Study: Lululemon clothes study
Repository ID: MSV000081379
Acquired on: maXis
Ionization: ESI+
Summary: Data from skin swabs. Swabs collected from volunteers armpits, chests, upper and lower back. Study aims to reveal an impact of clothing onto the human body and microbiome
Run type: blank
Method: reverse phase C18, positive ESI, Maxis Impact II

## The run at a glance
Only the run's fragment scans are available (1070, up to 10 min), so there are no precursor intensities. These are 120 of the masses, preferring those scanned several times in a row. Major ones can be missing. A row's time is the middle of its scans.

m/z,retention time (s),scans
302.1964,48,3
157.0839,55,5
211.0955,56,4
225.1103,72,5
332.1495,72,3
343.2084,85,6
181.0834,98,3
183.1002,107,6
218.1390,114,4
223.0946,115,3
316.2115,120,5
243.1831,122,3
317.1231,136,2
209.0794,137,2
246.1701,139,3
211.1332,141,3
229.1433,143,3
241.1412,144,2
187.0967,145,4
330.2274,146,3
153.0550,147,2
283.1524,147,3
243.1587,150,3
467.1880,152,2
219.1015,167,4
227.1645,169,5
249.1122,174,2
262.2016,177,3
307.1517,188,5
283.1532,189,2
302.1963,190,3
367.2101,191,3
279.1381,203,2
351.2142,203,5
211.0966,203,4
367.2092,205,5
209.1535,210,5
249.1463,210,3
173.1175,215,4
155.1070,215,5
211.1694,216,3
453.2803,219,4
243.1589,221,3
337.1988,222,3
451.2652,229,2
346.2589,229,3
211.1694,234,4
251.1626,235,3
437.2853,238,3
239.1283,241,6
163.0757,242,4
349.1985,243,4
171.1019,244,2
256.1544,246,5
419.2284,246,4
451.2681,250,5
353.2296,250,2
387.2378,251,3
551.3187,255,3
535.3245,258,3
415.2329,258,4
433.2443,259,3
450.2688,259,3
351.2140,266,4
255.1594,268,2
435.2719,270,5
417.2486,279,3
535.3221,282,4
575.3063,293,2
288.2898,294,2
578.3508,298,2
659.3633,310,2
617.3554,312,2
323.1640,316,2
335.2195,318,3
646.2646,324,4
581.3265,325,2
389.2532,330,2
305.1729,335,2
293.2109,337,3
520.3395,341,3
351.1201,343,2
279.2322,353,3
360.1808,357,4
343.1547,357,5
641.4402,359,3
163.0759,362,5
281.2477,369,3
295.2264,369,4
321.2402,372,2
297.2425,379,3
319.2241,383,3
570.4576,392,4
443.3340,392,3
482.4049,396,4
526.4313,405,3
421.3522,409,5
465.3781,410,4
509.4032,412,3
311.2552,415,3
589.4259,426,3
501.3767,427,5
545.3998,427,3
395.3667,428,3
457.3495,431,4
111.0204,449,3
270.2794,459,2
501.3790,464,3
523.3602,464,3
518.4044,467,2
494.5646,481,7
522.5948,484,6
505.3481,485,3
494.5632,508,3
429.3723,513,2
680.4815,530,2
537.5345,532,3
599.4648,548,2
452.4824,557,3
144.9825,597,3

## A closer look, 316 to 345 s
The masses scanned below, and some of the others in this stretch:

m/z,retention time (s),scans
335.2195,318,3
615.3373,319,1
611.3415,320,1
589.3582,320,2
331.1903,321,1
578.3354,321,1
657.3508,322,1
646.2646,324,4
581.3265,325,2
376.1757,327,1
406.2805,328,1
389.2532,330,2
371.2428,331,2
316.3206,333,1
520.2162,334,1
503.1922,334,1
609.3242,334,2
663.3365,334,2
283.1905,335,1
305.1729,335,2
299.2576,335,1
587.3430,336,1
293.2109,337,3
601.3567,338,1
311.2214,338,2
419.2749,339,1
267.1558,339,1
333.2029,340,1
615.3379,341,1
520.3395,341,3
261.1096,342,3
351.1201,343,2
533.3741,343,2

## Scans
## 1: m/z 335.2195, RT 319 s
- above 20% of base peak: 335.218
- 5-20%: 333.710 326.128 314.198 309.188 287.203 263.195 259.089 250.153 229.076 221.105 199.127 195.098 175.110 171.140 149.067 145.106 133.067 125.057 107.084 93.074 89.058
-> Best ion formula, uncertain: C18H32NaO4+. This ion alone may not settle the call.

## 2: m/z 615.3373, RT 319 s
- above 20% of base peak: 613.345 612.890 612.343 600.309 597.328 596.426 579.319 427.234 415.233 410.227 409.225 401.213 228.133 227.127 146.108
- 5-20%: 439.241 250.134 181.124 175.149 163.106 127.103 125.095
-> Precursor loses H2O to 597.328, 2 H2O to 579.319. Formula candidates: C31H51O12+, score 0.73. The first would be C31H50O12 as [M+H]+. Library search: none.

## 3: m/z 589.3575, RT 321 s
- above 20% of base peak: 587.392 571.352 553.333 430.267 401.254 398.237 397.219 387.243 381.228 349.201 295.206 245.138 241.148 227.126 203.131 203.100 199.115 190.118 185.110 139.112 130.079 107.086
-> Precursor loses H2O to 571.352, 2 H2O to 553.333. By mass alone: 107.086 C8H11+. Formula: undetermined. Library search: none.

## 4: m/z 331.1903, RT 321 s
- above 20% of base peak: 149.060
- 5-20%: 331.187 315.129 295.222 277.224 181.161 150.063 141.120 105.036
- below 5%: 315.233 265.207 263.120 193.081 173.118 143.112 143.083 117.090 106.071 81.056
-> Best ion formula, uncertain: C20H27O4+. Estimated probability 0.54.

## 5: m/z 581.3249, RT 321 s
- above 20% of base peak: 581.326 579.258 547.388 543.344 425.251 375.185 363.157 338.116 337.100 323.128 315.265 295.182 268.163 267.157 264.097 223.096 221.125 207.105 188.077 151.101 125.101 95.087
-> By mass alone: 95.087 C7H11+. Formula: undetermined. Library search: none.

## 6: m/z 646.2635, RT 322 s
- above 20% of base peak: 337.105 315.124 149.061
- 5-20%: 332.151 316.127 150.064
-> Tentatively Diethylene glycol dibenzoate, O=C(OCCOCCOC(=O)c1ccccc1)c1ccccc1 (C18H18O5, [2M+NH4]+). This ion alone may not settle the call. Estimated probability 0.67.

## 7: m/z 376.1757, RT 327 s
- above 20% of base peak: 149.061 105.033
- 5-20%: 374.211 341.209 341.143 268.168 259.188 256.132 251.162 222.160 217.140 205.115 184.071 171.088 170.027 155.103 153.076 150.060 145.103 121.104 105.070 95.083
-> Peaks explained: 268.168 C18H22NO+, 153.076 C5H13O5+, 149.061 C9H9O2+, 105.033 C7H5O+. Best ion formula, uncertain: C20H26NO6+. Estimated probability 0.65.

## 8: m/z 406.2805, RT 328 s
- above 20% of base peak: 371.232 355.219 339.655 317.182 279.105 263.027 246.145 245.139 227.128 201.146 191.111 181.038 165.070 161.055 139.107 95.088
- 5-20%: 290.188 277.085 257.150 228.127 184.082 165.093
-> Best ion formula, uncertain: C20H40NO7+. This ion alone may not settle the call. Much of the strong signal is not assigned to this ion.

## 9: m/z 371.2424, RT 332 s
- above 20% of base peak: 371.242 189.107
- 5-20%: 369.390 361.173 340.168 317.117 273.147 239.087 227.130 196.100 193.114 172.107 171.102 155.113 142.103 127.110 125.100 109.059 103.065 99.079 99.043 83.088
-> Best ion formula, uncertain: C20H35O6+. This ion alone may not settle the call.

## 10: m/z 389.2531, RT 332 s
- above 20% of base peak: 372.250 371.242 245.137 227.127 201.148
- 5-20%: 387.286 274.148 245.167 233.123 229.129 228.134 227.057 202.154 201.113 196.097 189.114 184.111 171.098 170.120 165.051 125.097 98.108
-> Precursor loses H2O to 371.242. Best ion formula, uncertain: C20H37O7+.

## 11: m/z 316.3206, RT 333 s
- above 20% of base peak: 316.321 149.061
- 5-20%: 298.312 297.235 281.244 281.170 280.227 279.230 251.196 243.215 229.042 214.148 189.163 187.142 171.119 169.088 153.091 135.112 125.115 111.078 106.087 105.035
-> Precursor loses H2O to 298.312. Best ion formula, uncertain: C19H42NO2+.

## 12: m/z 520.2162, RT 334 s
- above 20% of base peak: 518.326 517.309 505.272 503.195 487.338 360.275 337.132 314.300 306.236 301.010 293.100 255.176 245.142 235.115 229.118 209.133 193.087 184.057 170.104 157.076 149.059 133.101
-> Best ion formula, uncertain: C26H34NO10+. The call may need more than this one scan. Estimated probability 0.54.

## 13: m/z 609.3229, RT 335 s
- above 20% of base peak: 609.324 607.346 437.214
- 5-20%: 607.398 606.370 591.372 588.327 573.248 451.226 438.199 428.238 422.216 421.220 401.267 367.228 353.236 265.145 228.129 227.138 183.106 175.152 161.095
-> Best ion formula, uncertain: C30H50NaO11+.

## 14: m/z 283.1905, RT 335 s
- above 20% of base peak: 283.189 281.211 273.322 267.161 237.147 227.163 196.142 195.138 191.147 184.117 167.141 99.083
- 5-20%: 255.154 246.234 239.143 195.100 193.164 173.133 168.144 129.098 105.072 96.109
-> Precursor loses C2H6O to 237.147. Ion formula C16H27O4+; adduct and structure open. This scan alone may not settle the call.

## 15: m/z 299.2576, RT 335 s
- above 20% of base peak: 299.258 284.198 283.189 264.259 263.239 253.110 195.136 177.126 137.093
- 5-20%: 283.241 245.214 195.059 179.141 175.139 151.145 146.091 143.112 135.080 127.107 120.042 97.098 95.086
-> Precursor loses 2 H2O to 263.239. Best ion formula, uncertain: C18H35O3+. Much of the strong signal is not assigned to this ion.

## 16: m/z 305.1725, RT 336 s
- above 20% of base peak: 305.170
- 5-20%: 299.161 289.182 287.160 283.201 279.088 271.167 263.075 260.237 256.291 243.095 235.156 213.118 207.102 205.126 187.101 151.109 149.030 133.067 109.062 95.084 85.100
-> Ion formula C16H26NaO4+; adduct and structure open. This ion alone may not settle the call.

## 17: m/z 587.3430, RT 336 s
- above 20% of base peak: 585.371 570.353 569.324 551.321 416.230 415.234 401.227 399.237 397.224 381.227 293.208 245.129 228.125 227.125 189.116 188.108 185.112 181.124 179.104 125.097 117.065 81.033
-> Precursor loses 2 H2O to 551.321. Best ion formula, uncertain: C30H51O11+.

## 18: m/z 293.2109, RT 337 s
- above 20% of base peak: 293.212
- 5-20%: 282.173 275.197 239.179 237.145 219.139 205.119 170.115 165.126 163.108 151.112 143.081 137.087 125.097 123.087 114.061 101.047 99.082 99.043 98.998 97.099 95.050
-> Precursor loses 3 H2O to 239.179. Best ion formula, uncertain: C18H29O3+.

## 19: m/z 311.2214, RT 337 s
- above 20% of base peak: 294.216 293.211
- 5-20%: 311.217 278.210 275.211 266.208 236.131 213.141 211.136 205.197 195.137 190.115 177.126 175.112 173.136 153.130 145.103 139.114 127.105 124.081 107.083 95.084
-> Precursor loses H2O to 293.211. Best ion formula, uncertain: C18H31O4+. This scan alone may not settle the call. Much of the strong signal is not assigned to this ion.

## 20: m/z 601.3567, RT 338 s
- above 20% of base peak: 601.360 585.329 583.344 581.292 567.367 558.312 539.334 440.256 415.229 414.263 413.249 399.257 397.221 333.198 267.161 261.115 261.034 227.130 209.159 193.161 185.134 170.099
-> Precursor loses H2O to 583.344, H2S to 567.367. Formula: undetermined. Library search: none.

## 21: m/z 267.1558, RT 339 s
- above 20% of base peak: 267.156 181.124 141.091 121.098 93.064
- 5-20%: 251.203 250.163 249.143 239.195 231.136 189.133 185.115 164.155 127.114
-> Precursor loses 2 H2O to 231.136, C6H10O4 to 121.098. Best ion formula, uncertain: C13H24NaO4+. This ion alone may not settle the call.

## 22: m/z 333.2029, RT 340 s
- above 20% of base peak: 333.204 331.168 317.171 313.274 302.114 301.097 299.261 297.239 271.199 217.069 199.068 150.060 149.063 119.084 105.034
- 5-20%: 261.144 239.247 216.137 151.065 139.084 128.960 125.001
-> Best ion formula, uncertain: C18H30NaO4+. This ion alone may not settle the call. Much of the strong signal is not assigned to this ion.

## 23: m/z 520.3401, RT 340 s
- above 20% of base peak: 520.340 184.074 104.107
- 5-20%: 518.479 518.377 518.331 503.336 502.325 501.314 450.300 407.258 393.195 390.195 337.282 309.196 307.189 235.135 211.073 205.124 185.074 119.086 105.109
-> Level 3: LPC 18:2 | C26H50NO7P | [M+H]+.

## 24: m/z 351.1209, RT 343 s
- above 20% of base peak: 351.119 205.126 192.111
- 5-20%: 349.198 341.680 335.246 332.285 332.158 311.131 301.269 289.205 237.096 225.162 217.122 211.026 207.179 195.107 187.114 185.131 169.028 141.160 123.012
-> Best ion formula, uncertain: C19H20NaO5+. This ion alone may not settle the call. Much of the strong signal is not assigned to this ion.

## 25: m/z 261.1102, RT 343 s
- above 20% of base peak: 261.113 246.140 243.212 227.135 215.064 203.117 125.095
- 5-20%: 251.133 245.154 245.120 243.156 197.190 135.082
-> Best ion formula, uncertain: C13H18NaO4+. This scan alone may not settle the call. Much of the strong signal is not assigned to this ion.

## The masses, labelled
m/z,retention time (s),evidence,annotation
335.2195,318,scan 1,tentatively C18H32NaO4+
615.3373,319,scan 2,unknown
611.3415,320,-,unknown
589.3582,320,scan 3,unknown
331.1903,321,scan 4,tentatively C20H27O4+
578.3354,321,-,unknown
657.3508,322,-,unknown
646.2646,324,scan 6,"tentatively Diethylene glycol dibenzoate, C18H18O5 [2M+NH4]+, usually a lab contaminant"
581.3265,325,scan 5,unknown
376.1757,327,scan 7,tentatively C20H26NO6+
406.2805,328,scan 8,tentatively C20H40NO7+ (the spectrum may be mixed)
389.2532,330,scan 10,tentatively C20H37O7+
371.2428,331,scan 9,tentatively C20H35O6+
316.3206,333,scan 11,tentatively C19H42NO2+
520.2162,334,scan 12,tentatively C26H34NO10+
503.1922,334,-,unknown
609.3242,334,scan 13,tentatively C30H50NaO11+
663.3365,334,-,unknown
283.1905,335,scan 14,probably C16H27O4+
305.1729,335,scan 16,probably C16H26NaO4+
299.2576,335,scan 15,tentatively C18H35O3+ (the spectrum may be mixed)
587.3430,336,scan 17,tentatively C30H51O11+
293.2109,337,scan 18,tentatively C18H29O3+
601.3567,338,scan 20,unknown
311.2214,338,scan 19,tentatively C18H31O4+ (the spectrum may be mixed)
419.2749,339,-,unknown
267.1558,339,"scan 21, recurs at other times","tentatively C13H24NaO4+ (perhaps background, or a peak's tail)"
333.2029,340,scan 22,tentatively C18H30NaO4+ (the spectrum may be mixed)
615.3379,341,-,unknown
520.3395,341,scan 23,"LPC 18:2, C26H50NO7P [M+H]+"
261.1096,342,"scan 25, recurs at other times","tentatively C13H18NaO4+ (the spectrum may be mixed) (perhaps background, or a peak's tail)"
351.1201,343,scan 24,tentatively C19H20NaO5+ (the spectrum may be mixed)
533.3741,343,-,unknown